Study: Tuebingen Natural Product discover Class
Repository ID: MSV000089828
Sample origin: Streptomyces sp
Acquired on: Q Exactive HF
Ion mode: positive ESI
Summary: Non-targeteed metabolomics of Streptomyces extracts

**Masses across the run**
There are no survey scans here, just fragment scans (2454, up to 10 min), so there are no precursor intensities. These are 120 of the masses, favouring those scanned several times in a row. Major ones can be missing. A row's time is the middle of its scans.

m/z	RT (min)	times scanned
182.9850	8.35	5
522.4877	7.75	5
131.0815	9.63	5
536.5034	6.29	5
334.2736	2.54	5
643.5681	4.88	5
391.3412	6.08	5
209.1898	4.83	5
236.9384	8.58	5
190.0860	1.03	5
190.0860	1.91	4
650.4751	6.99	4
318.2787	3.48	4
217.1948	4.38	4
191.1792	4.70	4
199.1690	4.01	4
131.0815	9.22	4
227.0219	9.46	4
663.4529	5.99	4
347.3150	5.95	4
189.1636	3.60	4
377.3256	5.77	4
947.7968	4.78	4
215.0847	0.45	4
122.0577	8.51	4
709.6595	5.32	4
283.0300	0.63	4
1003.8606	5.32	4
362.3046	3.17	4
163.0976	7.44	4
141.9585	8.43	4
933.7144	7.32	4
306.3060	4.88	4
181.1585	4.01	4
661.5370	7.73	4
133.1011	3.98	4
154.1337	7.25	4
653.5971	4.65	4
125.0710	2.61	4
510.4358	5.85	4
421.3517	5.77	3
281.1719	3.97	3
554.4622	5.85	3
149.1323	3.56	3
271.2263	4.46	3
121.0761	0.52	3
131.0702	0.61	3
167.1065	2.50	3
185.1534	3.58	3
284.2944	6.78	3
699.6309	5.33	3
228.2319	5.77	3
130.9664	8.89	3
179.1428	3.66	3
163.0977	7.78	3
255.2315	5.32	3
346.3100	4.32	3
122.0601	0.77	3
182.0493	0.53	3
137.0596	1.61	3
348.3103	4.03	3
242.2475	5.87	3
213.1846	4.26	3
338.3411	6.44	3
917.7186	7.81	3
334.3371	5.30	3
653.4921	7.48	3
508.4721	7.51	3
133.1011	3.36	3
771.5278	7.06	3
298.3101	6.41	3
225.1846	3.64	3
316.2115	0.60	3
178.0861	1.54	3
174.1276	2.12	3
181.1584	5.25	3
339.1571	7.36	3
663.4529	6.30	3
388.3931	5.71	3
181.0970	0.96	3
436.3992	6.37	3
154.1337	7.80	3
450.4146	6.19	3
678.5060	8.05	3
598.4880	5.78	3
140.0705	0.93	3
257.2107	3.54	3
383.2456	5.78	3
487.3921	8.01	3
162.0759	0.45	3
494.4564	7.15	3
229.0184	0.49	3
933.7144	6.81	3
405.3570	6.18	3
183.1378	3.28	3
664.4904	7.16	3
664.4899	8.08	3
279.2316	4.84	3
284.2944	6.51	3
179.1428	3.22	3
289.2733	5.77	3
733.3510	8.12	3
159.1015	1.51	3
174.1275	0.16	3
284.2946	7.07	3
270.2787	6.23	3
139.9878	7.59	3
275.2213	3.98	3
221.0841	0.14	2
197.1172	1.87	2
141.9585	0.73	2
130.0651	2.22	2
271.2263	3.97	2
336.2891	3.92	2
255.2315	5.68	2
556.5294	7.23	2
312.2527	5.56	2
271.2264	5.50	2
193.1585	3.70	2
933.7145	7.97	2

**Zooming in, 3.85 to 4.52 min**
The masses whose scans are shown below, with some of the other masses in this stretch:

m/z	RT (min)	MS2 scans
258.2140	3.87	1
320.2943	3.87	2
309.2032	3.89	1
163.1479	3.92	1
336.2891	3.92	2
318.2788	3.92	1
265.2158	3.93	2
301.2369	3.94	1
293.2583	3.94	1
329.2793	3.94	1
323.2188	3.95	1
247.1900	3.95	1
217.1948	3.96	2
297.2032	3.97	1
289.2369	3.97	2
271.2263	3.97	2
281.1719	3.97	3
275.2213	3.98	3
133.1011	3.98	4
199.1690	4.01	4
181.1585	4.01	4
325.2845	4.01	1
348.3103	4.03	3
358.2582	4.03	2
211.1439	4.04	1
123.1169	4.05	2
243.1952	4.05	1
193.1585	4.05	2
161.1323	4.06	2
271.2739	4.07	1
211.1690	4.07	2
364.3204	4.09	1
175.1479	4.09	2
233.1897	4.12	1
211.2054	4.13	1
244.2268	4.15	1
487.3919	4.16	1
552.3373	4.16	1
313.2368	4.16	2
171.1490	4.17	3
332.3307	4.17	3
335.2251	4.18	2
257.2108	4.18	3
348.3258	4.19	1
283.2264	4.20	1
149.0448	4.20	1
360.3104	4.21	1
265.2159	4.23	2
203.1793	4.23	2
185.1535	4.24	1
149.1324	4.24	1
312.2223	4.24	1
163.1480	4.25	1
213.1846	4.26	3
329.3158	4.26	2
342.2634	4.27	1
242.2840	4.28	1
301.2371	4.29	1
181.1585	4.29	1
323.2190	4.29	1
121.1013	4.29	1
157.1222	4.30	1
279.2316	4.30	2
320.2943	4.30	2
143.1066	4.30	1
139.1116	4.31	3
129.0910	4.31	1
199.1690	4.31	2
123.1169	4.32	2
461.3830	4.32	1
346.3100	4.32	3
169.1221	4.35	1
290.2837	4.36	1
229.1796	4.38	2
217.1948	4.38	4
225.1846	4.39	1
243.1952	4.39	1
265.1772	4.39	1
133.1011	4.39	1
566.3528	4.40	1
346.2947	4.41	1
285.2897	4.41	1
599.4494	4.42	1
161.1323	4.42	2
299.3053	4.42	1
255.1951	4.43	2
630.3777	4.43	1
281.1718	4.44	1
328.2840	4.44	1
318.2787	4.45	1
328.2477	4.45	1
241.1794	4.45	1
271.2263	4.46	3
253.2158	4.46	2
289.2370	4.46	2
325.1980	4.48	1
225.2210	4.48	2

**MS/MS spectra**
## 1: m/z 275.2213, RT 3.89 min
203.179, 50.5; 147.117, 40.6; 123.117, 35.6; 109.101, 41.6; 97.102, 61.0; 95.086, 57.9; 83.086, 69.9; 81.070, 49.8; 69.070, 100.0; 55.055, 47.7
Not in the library, but it fragments like MG 16:1 offset by -54.0470 = -C4H6. Ion C15H31O4+, neutral C15H30O4. The formula is firmer than the structure.
Peak assignments: m/z 55.055 C4H7+ | m/z 69.070 C5H9+ | m/z 81.070 C6H9+ | m/z 83.086 C6H11+ | m/z 95.086 C7H11+ | m/z 97.102 C7H13+ | m/z 109.101 C8H13+ | m/z 123.117 C9H15+ | m/z 147.117 C11H15+

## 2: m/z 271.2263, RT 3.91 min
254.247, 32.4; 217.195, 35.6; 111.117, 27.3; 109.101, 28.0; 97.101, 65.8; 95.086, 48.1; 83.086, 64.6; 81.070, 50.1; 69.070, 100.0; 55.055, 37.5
Ion formula C16H31O3+; adduct and structure open. Confidence 0.99.
Peak assignments: m/z 55.055 C4H7+ | m/z 69.070 C5H9+ | m/z 81.070 C6H9+ | m/z 83.086 C6H11+ | m/z 95.086 C7H11+ | m/z 97.101 C7H13+ | m/z 109.101 C8H13+ | m/z 111.117 C8H15+ | m/z 217.195 C16H25+ (loss of 3 H2O)

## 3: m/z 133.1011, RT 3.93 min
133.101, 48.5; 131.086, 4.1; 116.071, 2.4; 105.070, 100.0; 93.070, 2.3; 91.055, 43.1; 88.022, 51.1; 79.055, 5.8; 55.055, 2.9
Ion formula C10H13+; adduct and structure open. Confidence 1.00. Class: Benzene and substituted derivatives.
Peak assignments: m/z 79.055 C6H7+ (loss of C4H6) | m/z 91.055 C7H7+ (loss of C3H6) | m/z 105.070 C8H9+ (loss of C2H4) | m/z 133.101 C10H13+ (precursor)

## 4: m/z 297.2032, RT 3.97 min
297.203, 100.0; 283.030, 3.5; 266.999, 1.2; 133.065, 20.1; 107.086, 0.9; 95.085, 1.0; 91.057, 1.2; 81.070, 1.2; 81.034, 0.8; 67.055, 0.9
Ion formula C15H30NaO4+; adduct and structure open. This ion alone may not settle the call.

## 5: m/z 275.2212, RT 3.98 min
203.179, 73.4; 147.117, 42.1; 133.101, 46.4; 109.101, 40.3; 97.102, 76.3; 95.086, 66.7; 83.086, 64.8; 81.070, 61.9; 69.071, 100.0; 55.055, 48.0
Ion C15H31O4+, likely [M+H]+ of C15H30O4; structure open. Confidence 0.99.
Peak assignments: m/z 55.055 C4H7+ | m/z 69.071 C5H9+ | m/z 81.070 C6H9+ | m/z 83.086 C6H11+ | m/z 95.086 C7H11+ | m/z 97.102 C7H13+ | m/z 109.101 C8H13+ | m/z 133.101 C10H13+ | m/z 147.117 C11H15+ | m/z 203.179 C15H23+

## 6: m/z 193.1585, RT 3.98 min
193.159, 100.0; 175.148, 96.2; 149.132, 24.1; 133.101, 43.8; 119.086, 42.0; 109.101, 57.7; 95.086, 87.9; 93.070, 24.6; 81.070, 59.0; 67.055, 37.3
Ion formula C13H21O+; adduct and structure open. Confidence 1.00.
Peak assignments: m/z 67.055 C5H7+ | m/z 81.070 C6H9+ | m/z 93.070 C7H9+ | m/z 95.086 C7H11+ (loss of C6H10O) | m/z 109.101 C8H13+ (loss of C5H8O) | m/z 119.086 C9H11+ (loss of C4H10O) | m/z 133.101 C10H13+ (loss of C3H8O) | m/z 149.132 C11H17+ (loss of C2H4O) | m/z 175.148 C13H19+ (loss of H2O) | m/z 193.159 C13H21O+ (precursor)

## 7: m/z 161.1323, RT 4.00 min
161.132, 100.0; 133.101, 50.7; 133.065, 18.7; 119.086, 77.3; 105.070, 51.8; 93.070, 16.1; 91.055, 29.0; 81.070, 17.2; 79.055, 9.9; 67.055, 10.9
Ion formula C12H17+; adduct and structure open. Confidence 0.99.
Peak assignments: m/z 67.055 C5H7+ (loss of C7H10) | m/z 79.055 C6H7+ (loss of C6H10) | m/z 81.070 C6H9+ (loss of C6H8) | m/z 91.055 C7H7+ (loss of C5H10) | m/z 93.070 C7H9+ (loss of C5H8) | m/z 105.070 C8H9+ (loss of C4H8) | m/z 119.086 C9H11+ (loss of C3H6) | m/z 133.101 C10H13+ (loss of C2H4) | m/z 161.132 C12H17+ (precursor)

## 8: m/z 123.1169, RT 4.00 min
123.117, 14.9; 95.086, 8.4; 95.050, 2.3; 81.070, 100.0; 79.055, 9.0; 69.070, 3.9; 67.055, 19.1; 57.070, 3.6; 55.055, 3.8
Ion formula C9H15+; adduct and structure open. Confidence 1.00.
Peak assignments: m/z 67.055 C5H7+ (loss of C4H8) | m/z 79.055 C6H7+ (loss of C3H8) | m/z 81.070 C6H9+ (loss of C3H6) | m/z 95.086 C7H11+ (loss of C2H4) | m/z 123.117 C9H15+ (precursor)

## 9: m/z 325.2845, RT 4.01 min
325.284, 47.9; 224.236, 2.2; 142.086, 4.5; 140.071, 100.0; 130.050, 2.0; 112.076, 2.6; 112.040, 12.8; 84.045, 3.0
Ion C19H37N2O2+, likely [M+H]+ of C19H36N2O2; structure open. A better scan would help confirm this. Confidence 0.70.
Peak assignments: m/z 112.040 C5H6NO2+ | m/z 140.071 C7H10NO2+ | m/z 142.086 C7H12NO2+ | m/z 325.284 C19H37N2O2+ (precursor)

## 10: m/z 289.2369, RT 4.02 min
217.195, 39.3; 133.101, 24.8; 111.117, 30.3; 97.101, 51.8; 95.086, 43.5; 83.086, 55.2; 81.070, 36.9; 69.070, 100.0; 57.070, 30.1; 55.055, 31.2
Ion C16H33O4+, likely [M+H]+ of C16H32O4; structure open. Confidence 0.99. Class: Fatty Acyls.
Peak assignments: m/z 55.055 C4H7+ | m/z 57.070 C4H9+ | m/z 69.070 C5H9+ | m/z 81.070 C6H9+ | m/z 83.086 C6H11+ | m/z 95.086 C7H11+ | m/z 97.101 C7H13+ | m/z 111.117 C8H15+ | m/z 133.101 C10H13+ | m/z 217.195 C16H25+
Structure candidates for C16H32O4 [M+H]+, most likely first: 10,16-dihydroxyhexadecanoic acid, O=C(O)CCCCCCCCC(O)CCCCCCO, p=0.13 | 9,16-dihydroxy-palmitic acid, O=C(O)CCCCCCCC(O)CCCCCCCO, p=0.05 | 11,16-dihydroxyhexadecanoic acid, O=C(O)CCCCCCCCCC(O)CCCCCO, p=0.03 | other, p=0.79

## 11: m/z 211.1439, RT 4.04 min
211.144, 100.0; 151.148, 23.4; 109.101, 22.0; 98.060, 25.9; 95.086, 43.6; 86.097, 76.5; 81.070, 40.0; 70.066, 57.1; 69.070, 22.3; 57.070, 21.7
Tentative composition C11H19N2O2+. Confidence 0.84.
Peak assignments: m/z 57.070 C4H9+ | m/z 69.070 C5H9+ | m/z 70.066 C4H8N+ | m/z 81.070 C6H9+ | m/z 86.097 C5H12N+ | m/z 95.086 C7H11+ | m/z 98.060 C5H8NO+ | m/z 109.101 C8H13+ | m/z 211.144 C11H19N2O2+ (precursor)

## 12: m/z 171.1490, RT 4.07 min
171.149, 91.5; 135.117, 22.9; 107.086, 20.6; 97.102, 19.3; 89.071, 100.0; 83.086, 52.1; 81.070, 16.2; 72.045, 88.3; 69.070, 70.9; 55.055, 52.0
Tentatively 3-Cyclohexyl-1,1-dimethylurea, CN(C)C(=O)NC1CCCCC1 or a related isomer (C9H18N2O, [M+H]+). Confidence 0.55.
Peak assignments: m/z 55.055 C4H7+ | m/z 69.070 C5H9+ | m/z 72.045 C3H6NO+ (loss of C6H13N) | m/z 81.070 C6H9+ (loss of C3H10N2O) | m/z 83.086 C6H11+ (loss of C3H8N2O) | m/z 89.071 C3H9N2O+ (loss of C6H10) | m/z 97.102 C7H13+ (loss of C2H6N2O) | m/z 107.086 C8H11+ | m/z 171.149 C9H19N2O+ (precursor)
Structure candidates for C9H18N2O [M+H]+, most likely first: 3-Cyclohexyl-1,1-dimethylurea, CN(C)C(=O)NC1CCCCC1, p=0.33 | other, p=0.67

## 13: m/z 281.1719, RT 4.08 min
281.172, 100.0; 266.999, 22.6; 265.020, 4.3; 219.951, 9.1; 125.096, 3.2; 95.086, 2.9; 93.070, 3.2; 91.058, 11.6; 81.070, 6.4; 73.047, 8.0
Ion formula C14H26NaO4+; adduct and structure open. This ion alone may not settle the call.

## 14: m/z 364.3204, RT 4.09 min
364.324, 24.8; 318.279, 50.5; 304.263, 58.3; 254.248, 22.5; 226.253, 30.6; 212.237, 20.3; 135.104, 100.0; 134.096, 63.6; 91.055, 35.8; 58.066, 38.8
Ion C23H42NO2+, likely [M]+ of C23H42NO2; structure open. Confidence 0.83.
Peak assignments: m/z 58.066 C3H8N+ | m/z 91.055 C7H7+ | m/z 134.096 C9H12N+ | m/z 135.104 C9H13N+• | m/z 212.237 C14H30N+ | m/z 226.253 C15H32N+ | m/z 254.248 C16H32NO+ | m/z 364.324 C23H42NO2+ (precursor)
Structure candidates for C23H42NO2 [M]+, most likely first: C[N+](C)(CCCCCCCCCCCCC(O)CO)Cc1ccccc1 (in silico), p=0.08 | benzoxonium chloride, CCCCCCCCCCCC[N+](CCO)(CCO)Cc1ccccc1, p=0.07 | other, p=0.85

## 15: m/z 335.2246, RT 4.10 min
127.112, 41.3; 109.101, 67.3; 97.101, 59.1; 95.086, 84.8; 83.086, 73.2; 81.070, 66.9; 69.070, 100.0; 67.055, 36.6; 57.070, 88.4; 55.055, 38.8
By mass alone: 127.112 C8H15O+, 109.101 C8H13+, 97.101 C7H13+, 95.086 C7H11+, 83.086 C6H11+, 81.070 C6H9+, 69.070 C5H9+, 67.055 C5H7+, 55.055 C4H7+. No confident formula. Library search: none.

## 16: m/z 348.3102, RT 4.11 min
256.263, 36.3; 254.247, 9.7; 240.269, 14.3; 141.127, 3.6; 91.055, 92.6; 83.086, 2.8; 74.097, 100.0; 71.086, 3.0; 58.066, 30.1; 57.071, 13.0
By mass alone: 91.055 C7H7+, 74.097 C4H12N+. Often a marker: 91.055 (benzyl or tropylium); isomers are possible. No confident formula. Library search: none.

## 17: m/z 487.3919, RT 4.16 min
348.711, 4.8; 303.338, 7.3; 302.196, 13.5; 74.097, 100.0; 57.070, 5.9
By mass alone: 74.097 C4H12N+, 57.070 C4H9+. Ranked ion formulas (unconfirmed): C27H55N2O3S+, score 0.14. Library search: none.

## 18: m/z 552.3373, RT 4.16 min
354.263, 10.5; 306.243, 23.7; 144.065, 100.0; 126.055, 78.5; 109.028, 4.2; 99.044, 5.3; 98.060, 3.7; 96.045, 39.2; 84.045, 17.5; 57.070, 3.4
Ion C26H50NO11+, likely [M+H]+ of C26H49NO11; structure open. Confidence 0.98. Class: Organooxygen compounds.
Peak assignments: m/z 84.045 C4H6NO+ | m/z 96.045 C5H6NO+ | m/z 99.044 C5H7O2+ | m/z 109.028 C6H5O2+ | m/z 126.055 C6H8NO2+ | m/z 144.065 C6H10NO3+
Structure candidates for C26H49NO11 [M+H]+, most likely first: CCCCCCCCCCCCCC(=O)NC1C(OC2OC(CO)C(O)C(O)C2O)OC(CO)C(O)C1O (in silico), p=0.06 | CCCCCCCCCCCCCC(=O)NC1C(O)OC(CO)C(OC2OC(CO)C(O)C(O)C2O)C1O (in silico), p=0.04 | other, p=0.90

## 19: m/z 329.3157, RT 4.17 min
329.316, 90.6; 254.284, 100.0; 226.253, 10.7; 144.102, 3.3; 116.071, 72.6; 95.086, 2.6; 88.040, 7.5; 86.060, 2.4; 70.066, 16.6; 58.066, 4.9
Tentatively 2-[3-(tetradecylamino)propylamino]acetic acid, CCCCCCCCCCCCCCNCCCNCC(=O)O or a related isomer (C19H40N2O2, [M+H]+). Confidence 0.61. Class: Carboxylic acids and derivatives.
Peak assignments: m/z 58.066 C3H8N+ | m/z 70.066 C4H8N+ | m/z 88.040 C3H6NO2+ | m/z 116.071 C5H10NO2+ | m/z 226.253 C15H32N+ | m/z 254.284 C17H36N+ (loss of C2H5NO2) | m/z 329.316 C19H41N2O2+ (precursor)

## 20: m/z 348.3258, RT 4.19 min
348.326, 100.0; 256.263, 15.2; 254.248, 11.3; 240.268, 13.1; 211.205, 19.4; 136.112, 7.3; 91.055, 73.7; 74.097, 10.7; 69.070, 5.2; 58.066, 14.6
Ion C23H42NO+, likely [M]+ of C23H42NO; structure open. Confidence 0.88. Class: Benzene and substituted derivatives.
Peak assignments: m/z 58.066 C3H8N+ | m/z 69.070 C5H9+ | m/z 74.097 C4H12N+ | m/z 91.055 C7H7+ | m/z 136.112 C9H14N+ | m/z 211.205 C14H27O+ | m/z 240.268 C16H34N+ | m/z 254.248 C16H32NO+ (loss of C7H10) | m/z 256.263 C16H34NO+ (loss of C7H8) | m/z 348.326 C23H42NO+ (precursor)
Structure candidates for C23H42NO [M]+, most likely first: CCCCCCCCCCCCC(O)C[N+](C)(C)Cc1ccccc1 (in silico), p=0.08 | CC(O)CCCCCCCCCCCC[N+](C)(C)Cc1ccccc1 (in silico), p=0.03 | other, p=0.89

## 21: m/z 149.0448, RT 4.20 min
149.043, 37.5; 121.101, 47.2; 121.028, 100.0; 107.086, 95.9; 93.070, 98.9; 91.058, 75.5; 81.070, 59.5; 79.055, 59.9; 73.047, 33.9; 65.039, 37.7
By mass alone: 79.055 C6H7+. No confident formula. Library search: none.

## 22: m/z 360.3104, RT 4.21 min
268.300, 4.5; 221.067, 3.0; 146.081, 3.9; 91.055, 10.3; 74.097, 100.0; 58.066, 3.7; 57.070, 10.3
Tentative composition C20H42NO4+. Confidence 0.81.
Peak assignments: m/z 57.070 C4H9+ | m/z 74.097 C4H12N+ | m/z 91.055 C7H7+ | m/z 268.300 C18H38N+ (loss of C2H4O4)

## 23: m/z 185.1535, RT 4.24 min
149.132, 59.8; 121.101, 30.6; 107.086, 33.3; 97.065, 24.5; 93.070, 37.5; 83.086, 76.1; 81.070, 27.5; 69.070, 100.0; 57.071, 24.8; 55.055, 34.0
Likely delta-Undecalactone, CCCCCCC1CCCC(=O)O1 or a close isomer (C11H20O2, [M+H]+). Confidence 0.80.
Peak assignments: m/z 55.055 C4H7+ | m/z 57.071 C4H9+ | m/z 69.070 C5H9+ | m/z 81.070 C6H9+ | m/z 83.086 C6H11+ | m/z 93.070 C7H9+ | m/z 97.065 C6H9O+ (loss of C5H12O) | m/z 107.086 C8H11+ | m/z 121.101 C9H13+ | m/z 149.132 C11H17+ (loss of 2 H2O)
Structure candidates, most likely first: delta-Undecalactone, CCCCCCC1CCCC(=O)O1 as [M+H]+, p=0.22 | 11-hydroxyundecanoic acid, O=C(O)CCCCCCCCCCO as [M+H-H2O]+, p=0.06 | CCCCCCC1(C)CCC(=O)O1 as [M+H]+, p=0.04 | other, p=0.68

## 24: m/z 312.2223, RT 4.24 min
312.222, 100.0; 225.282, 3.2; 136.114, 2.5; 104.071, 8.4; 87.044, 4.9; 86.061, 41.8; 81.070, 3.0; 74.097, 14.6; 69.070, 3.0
By mass alone: 104.071 C4H10NO2+, 87.044 C4H7O2+, 86.061 C4H8NO+, 81.070 C6H9+, 74.097 C4H12N+, 69.070 C5H9+. No confident formula. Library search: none.

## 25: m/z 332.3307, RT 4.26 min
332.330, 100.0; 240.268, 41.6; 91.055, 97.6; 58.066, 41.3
[M]+ of C23H42N: Benzyl-dimethyl-tetradecylammonium, CCCCCCCCCCCCCC[N+](C)(C)Cc1ccccc1, or an isomer much like it. Confidence 0.97. Class: Benzene and substituted derivatives.
Peak assignments: m/z 58.066 C3H8N+ | m/z 91.055 C7H7+ | m/z 240.268 C16H34N+ (loss of C7H8) | m/z 332.330 C23H42N+ (precursor)

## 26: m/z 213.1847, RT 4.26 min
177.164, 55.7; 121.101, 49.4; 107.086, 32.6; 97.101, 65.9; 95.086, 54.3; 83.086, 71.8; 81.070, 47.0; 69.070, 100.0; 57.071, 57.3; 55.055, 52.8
Ion formula C13H25O2+; adduct and structure open. Confidence 1.00.
Peak assignments: m/z 55.055 C4H7+ | m/z 57.071 C4H9+ | m/z 69.070 C5H9+ | m/z 81.070 C6H9+ | m/z 83.086 C6H11+ | m/z 95.086 C7H11+ | m/z 97.101 C7H13+ | m/z 107.086 C8H11+ | m/z 177.164 C13H21+ (loss of 2 H2O)

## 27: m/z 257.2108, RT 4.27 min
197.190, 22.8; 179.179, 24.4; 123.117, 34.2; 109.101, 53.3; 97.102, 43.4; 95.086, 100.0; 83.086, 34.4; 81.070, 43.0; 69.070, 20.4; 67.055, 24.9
Ion C15H29O3+, likely [M+H]+ of C15H28O3; structure open. Confidence 0.95.
Peak assignments: m/z 67.055 C5H7+ | m/z 69.070 C5H9+ | m/z 81.070 C6H9+ | m/z 83.086 C6H11+ | m/z 95.086 C7H11+ | m/z 97.102 C7H13+ | m/z 109.101 C8H13+ | m/z 123.117 C9H15+ | m/z 179.179 C13H23+ (loss of C2H6O3) | m/z 197.190 C13H25O+ (loss of C2H4O2)
Structure candidates for C15H28O3 [M+H]+, most likely first: methyl 12-oxotetradecanoate, CCC(=O)CCCCCCCCCCC(=O)OC, p=0.15 | other, p=0.85

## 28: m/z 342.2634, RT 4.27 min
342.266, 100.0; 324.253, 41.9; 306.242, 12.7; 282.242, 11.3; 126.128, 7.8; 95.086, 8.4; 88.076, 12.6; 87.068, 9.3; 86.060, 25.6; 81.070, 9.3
Ion formula C19H36NO4+; adduct and structure open. Confidence 0.97.
Peak assignments: m/z 81.070 C6H9+ | m/z 86.060 C4H8NO+ | m/z 88.076 C4H10NO+ | m/z 95.086 C7H11+ | m/z 126.128 C8H16N+ | m/z 342.266 C19H36NO4+ (precursor)

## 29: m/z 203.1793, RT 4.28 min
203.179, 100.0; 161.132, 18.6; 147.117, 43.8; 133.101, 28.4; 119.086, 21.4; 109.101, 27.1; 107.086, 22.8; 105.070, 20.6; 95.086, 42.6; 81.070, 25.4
Ion formula C15H23+; adduct and structure open. Confidence 1.00.
Peak assignments: m/z 81.070 C6H9+ | m/z 95.086 C7H11+ | m/z 105.070 C8H9+ (loss of C7H14) | m/z 107.086 C8H11+ (loss of C7H12) | m/z 109.101 C8H13+ (loss of C7H10) | m/z 119.086 C9H11+ (loss of C6H12) | m/z 133.101 C10H13+ (loss of C5H10) | m/z 147.117 C11H15+ (loss of C4H8) | m/z 161.132 C12H17+ (loss of C3H6) | m/z 203.179 C15H23+ (precursor)

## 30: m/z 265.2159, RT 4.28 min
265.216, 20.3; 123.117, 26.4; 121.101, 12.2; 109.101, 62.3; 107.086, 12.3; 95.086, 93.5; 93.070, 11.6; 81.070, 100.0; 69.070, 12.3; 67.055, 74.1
Ion formula C17H29O2+; adduct and structure open. Confidence 1.00.
Peak assignments: m/z 67.055 C5H7+ | m/z 69.070 C5H9+ | m/z 81.070 C6H9+ | m/z 93.070 C7H9+ | m/z 95.086 C7H11+ | m/z 107.086 C8H11+ | m/z 109.101 C8H13+ | m/z 121.101 C9H13+ | m/z 123.117 C9H15+ | m/z 265.216 C17H29O2+ (precursor)

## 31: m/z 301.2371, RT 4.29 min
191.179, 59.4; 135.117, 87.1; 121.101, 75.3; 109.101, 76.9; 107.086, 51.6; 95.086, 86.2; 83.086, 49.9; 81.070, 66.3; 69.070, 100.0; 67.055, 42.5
A weak lead: MG 14:1, C17H32O4, [M+H]+. Confidence 0.54.
Peak assignments: m/z 67.055 C5H7+ | m/z 69.070 C5H9+ | m/z 81.070 C6H9+ | m/z 83.086 C6H11+ | m/z 95.086 C7H11+ | m/z 107.086 C8H11+ | m/z 109.101 C8H13+ | m/z 121.101 C9H13+ | m/z 135.117 C10H15+ | m/z 191.179 C14H23+

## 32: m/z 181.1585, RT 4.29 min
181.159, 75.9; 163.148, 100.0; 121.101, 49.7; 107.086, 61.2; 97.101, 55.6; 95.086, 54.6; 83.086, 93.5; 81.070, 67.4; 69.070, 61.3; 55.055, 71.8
Ion formula C12H21O+; adduct and structure open. Confidence 1.00.
Peak assignments: m/z 55.055 C4H7+ | m/z 69.070 C5H9+ | m/z 81.070 C6H9+ | m/z 83.086 C6H11+ (loss of C6H10O) | m/z 95.086 C7H11+ (loss of C5H10O) | m/z 97.101 C7H13+ (loss of C5H8O) | m/z 107.086 C8H11+ (loss of C4H10O) | m/z 121.101 C9H13+ (loss of C3H8O) | m/z 163.148 C12H19+ (loss of H2O) | m/z 181.159 C12H21O+ (precursor)

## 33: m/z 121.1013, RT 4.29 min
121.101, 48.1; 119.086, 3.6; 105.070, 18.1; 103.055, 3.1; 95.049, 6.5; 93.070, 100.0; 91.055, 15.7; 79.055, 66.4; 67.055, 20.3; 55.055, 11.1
Ion formula C9H13+; adduct and structure open. Confidence 1.00.
Peak assignments: m/z 55.055 C4H7+ (loss of C5H6) | m/z 67.055 C5H7+ (loss of C4H6) | m/z 79.055 C6H7+ (loss of C3H6) | m/z 91.055 C7H7+ (loss of C2H6) | m/z 93.070 C7H9+ (loss of C2H4) | m/z 105.070 C8H9+ (loss of CH4) | m/z 121.101 C9H13+ (precursor)

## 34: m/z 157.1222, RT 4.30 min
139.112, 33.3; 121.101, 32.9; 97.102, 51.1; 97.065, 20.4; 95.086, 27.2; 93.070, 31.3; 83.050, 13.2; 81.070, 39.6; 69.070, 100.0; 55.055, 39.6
Tentatively Delta-nonalactone, CCCCC1CCCC(=O)O1 or a related isomer (C9H16O2, [M+H]+). Confidence 0.50. Class: Lactones.
Peak assignments: m/z 55.055 C4H7+ | m/z 69.070 C5H9+ (loss of C4H8O2) | m/z 81.070 C6H9+ (loss of C3H8O2) | m/z 83.050 C5H7O+ (loss of C4H10O) | m/z 93.070 C7H9+ | m/z 95.086 C7H11+ (loss of C2H6O2) | m/z 97.065 C6H9O+ (loss of C3H8O) | m/z 97.102 C7H13+ (loss of C2H4O2) | m/z 121.101 C9H13+ (loss of 2 H2O) | m/z 139.112 C9H15O+ (loss of H2O)
Structure candidates for C9H16O2 [M+H]+, most likely first: Delta-nonalactone, CCCCC1CCCC(=O)O1, p=0.14 | -Nonanolactone, CCCCCC1CCC(=O)O1, p=0.14 | 3-Methyl-4-octanolide, CCCCC1OC(=O)CC1C, p=0.05 | 4-Hydroxynonenal, CCCCCC(O)C=CC=O, p=0.03 | other, p=0.64

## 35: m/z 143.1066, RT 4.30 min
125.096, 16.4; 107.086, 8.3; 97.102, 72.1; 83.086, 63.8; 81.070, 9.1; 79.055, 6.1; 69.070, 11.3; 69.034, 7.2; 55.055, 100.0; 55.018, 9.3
Tentatively gamma-Octanolactone, CCCCC1CCC(=O)O1 or a related isomer (C8H14O2, [M+H]+). Confidence 0.66. Class: Lactones.
Peak assignments: m/z 55.018 C3H3O+ (loss of C5H12O) | m/z 55.055 C4H7+ (loss of C4H8O2) | m/z 69.034 C4H5O+ (loss of C4H10O) | m/z 69.070 C5H9+ (loss of C3H6O2) | m/z 79.055 C6H7+ | m/z 81.070 C6H9+ (loss of C2H6O2) | m/z 83.086 C6H11+ (loss of C2H4O2) | m/z 97.102 C7H13+ (loss of CH2O2) | m/z 107.086 C8H11+ (loss of 2 H2O) | m/z 125.096 C8H13O+ (loss of H2O)
Structure candidates for C8H14O2 [M+H]+, most likely first: gamma-Octanolactone, CCCCC1CCC(=O)O1, p=0.25 | CCCC1CCCC(=O)O1, p=0.17 | other, p=0.58

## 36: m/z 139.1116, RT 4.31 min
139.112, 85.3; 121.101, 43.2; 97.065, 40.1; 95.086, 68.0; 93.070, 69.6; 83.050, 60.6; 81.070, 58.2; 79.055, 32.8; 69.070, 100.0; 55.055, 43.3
Ion formula C9H15O+; adduct and structure open. Confidence 1.00.
Peak assignments: m/z 55.055 C4H7+ (loss of C5H8O) | m/z 69.070 C5H9+ (loss of C4H6O) | m/z 79.055 C6H7+ (loss of C3H8O) | m/z 81.070 C6H9+ (loss of C3H6O) | m/z 83.050 C5H7O+ (loss of C4H8) | m/z 93.070 C7H9+ (loss of C2H6O) | m/z 95.086 C7H11+ (loss of C2H4O) | m/z 97.065 C6H9O+ (loss of C3H6) | m/z 121.101 C9H13+ (loss of H2O) | m/z 139.112 C9H15O+ (precursor)

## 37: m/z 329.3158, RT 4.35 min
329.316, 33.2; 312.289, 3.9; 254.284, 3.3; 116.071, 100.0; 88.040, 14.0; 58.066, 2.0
Ion C19H41N2O2+, likely [M+H]+ of C19H40N2O2; structure open. Confidence 0.92.
Peak assignments: m/z 88.040 C3H6NO2+ | m/z 116.071 C5H10NO2+ | m/z 329.316 C19H41N2O2+ (precursor)

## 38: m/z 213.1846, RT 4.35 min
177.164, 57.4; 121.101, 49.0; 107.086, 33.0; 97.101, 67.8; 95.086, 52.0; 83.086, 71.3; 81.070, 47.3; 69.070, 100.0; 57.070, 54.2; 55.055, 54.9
Ion formula C13H25O2+; adduct and structure open. Confidence 1.00.
Peak assignments: m/z 55.055 C4H7+ | m/z 57.070 C4H9+ | m/z 69.070 C5H9+ | m/z 81.070 C6H9+ | m/z 83.086 C6H11+ | m/z 95.086 C7H11+ | m/z 97.101 C7H13+ | m/z 107.086 C8H11+ | m/z 177.164 C13H21+ (loss of 2 H2O)

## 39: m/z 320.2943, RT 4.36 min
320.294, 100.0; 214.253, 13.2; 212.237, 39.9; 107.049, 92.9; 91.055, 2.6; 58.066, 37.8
Ion formula C21H38NO+; adduct and structure open. Confidence 1.00.
Peak assignments: m/z 58.066 C3H8N+ | m/z 107.049 C7H7O+ | m/z 212.237 C14H30N+ | m/z 214.253 C14H32N+ | m/z 320.294 C21H38NO+ (precursor)

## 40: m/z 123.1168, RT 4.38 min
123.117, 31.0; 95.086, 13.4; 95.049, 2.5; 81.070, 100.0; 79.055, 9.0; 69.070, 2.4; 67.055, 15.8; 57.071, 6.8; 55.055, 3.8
Ion formula C9H15+; adduct and structure open. Confidence 1.00.
Peak assignments: m/z 57.071 C4H9+ (loss of C5H6) | m/z 67.055 C5H7+ (loss of C4H8) | m/z 79.055 C6H7+ (loss of C3H8) | m/z 81.070 C6H9+ (loss of C3H6) | m/z 95.086 C7H11+ (loss of C2H4) | m/z 123.117 C9H15+ (precursor)

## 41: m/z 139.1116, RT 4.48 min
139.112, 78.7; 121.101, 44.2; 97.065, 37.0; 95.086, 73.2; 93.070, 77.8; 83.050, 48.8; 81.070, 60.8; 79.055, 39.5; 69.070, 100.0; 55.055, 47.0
Level 3: related to the [M+H]+ ion of Perillaldehyde, C=C(C)C1CC=C(C=O)CC1, with -C (-12.0000 Da). Formula C9H14O, [M+H]+.
Peak assignments: m/z 55.055 C4H7+ (loss of C5H8O) | m/z 69.070 C5H9+ (loss of C4H6O) | m/z 79.055 C6H7+ (loss of C3H8O) | m/z 81.070 C6H9+ (loss of C3H6O) | m/z 83.050 C5H7O+ (loss of C4H8) | m/z 93.070 C7H9+ (loss of C2H6O) | m/z 95.086 C7H11+ (loss of C2H4O) | m/z 97.065 C6H9O+ (loss of C3H6) | m/z 121.101 C9H13+ (loss of H2O) | m/z 139.112 C9H15O+ (precursor)

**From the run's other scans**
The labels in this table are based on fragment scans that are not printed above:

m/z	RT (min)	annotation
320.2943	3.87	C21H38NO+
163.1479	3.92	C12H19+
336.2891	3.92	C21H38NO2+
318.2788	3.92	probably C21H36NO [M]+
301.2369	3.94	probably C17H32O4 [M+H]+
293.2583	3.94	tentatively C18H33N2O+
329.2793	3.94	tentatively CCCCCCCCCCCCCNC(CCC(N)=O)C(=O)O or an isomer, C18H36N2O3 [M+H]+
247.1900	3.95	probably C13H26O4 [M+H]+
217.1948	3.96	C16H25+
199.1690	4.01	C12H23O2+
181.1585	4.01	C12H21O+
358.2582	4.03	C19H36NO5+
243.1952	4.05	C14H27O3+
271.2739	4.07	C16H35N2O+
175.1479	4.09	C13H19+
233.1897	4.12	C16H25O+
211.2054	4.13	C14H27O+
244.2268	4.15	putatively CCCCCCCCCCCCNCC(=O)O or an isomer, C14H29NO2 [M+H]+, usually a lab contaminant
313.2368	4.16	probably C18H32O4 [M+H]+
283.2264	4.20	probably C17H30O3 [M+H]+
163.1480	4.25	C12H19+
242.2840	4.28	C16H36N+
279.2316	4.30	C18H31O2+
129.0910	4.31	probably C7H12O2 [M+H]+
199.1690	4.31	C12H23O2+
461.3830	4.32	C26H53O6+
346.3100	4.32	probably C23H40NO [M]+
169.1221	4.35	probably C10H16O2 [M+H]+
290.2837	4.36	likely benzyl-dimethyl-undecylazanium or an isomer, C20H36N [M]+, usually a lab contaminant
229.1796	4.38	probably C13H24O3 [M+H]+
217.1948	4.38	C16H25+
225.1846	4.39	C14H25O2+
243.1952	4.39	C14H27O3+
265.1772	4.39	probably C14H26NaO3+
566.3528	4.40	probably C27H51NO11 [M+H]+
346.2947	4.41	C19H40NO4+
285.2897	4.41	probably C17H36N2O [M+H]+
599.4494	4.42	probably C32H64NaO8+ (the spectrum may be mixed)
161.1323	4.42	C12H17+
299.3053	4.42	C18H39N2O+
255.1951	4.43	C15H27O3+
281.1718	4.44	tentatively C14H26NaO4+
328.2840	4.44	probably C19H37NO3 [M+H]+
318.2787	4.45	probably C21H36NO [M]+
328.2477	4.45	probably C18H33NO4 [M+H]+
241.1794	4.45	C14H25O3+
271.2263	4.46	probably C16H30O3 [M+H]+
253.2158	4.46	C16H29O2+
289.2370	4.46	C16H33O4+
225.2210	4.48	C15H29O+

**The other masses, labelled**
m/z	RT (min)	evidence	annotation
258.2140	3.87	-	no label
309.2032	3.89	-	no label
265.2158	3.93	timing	probably [M+H-2H2O]+ of the molecule that gives 301.2369 (C17H32O4)
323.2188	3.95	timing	probably [M+Na]+ of the molecule that gives 301.2369 (C17H32O4)
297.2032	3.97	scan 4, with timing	probably [M+Na]+ of the molecule that gives 275.2213 (C15H30O4)
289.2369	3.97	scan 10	probably C16H32O4 [M+H]+
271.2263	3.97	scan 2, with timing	probably [M+H-H2O]+ of the molecule that gives 289.2369 (C16H32O4)
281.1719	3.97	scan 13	probably C14H26NaO4+
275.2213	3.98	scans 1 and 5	probably C15H30O4 [M+H]+
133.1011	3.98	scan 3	C10H13+
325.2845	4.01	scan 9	probably C19H36N2O2 [M+H]+
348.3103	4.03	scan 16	no label
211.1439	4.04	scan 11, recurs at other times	tentatively C11H19N2O2+ (perhaps background, or a peak's tail)
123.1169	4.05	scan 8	C9H15+
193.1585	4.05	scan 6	C13H21O+
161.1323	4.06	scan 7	C12H17+
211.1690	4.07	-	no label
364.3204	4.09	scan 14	probably C23H42NO2 [M]+
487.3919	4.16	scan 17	no label
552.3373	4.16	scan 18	probably C26H49NO11 [M+H]+
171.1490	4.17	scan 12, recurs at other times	tentatively 3-Cyclohexyl-1,1-dimethylurea or an isomer, C9H18N2O [M+H]+ (perhaps background, or a peak's tail)
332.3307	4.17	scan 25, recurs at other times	Benzyl-dimethyl-tetradecylammonium or an isomer, C23H42N [M]+, usually a lab contaminant (perhaps background, or a peak's tail)
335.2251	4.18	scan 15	no label
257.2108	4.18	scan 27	probably C15H28O3 [M+H]+
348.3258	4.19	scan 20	probably C23H42NO [M]+
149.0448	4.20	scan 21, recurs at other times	no label (perhaps background, or a peak's tail)
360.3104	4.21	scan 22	tentatively C20H42NO4+
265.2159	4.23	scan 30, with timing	probably [M+H-2H2O]+ of the molecule that gives 301.2371 (tentatively MG 14:1)
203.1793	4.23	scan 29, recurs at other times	C15H23+ (perhaps background, or a peak's tail)
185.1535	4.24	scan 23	likely delta-Undecalactone or an isomer, C11H20O2 [M+H]+
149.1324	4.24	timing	probably [M+H-2H2O]+ of the molecule that gives 185.1535 (likely delta-Undecalactone or an isomer)
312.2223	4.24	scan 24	no label
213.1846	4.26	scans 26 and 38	C13H25O2+
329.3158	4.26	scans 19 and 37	tentatively 2-[3-(tetradecylamino)propylamino]acetic acid or an isomer, C19H40N2O2 [M+H]+
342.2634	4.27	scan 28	C19H36NO4+
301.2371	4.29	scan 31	tentatively MG 14:1, C17H32O4 [M+H]+
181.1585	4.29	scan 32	C12H21O+
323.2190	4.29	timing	probably [M+Na]+ of the molecule that gives 301.2371 (tentatively MG 14:1)
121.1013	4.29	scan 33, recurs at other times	C9H13+ (perhaps background, or a peak's tail)
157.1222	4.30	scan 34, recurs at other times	tentatively Delta-nonalactone or an isomer, C9H16O2 [M+H]+ (perhaps background, or a peak's tail)
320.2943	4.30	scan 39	C21H38NO+
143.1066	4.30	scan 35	tentatively gamma-Octanolactone or an isomer, C8H14O2 [M+H]+
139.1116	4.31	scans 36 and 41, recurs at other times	probably C9H14O [M+H]+ (perhaps background, or a peak's tail)
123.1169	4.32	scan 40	C9H15+
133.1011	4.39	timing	probably [M+H-2H2O]+ of the molecule that gives 169.1221 (C10H16O2)
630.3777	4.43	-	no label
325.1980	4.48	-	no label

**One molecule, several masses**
- At 3.94 min, 3 masses probably come from one molecule, C17H32O4: 301.2369 [M+H]+, 323.2188 [M+Na]+ and 265.2158 [M+H-2H2O]+.
- At 3.97 min, 2 masses probably come from one molecule, C16H32O4: 289.2369 [M+H]+ and 271.2263 [M+H-H2O]+.
- At 3.98 min, 2 masses probably come from one molecule, C15H30O4: 275.2213 [M+H]+ and 297.2032 [M+Na]+.
- At 4.24 min, 2 masses probably come from one molecule, likely delta-Undecalactone or an isomer (C11H20O2): 185.1535 [M+H]+ and 149.1324 [M+H-2H2O]+.
- At 4.29 min, 3 masses probably come from one molecule, tentatively MG 14:1 (C17H32O4): 301.2371 [M+H]+, 323.2190 [M+Na]+ and 265.2159 [M+H-2H2O]+.
- At 4.35 min, 2 masses probably come from one molecule, C10H16O2: 169.1221 [M+H]+ and 133.1011 [M+H-2H2O]+.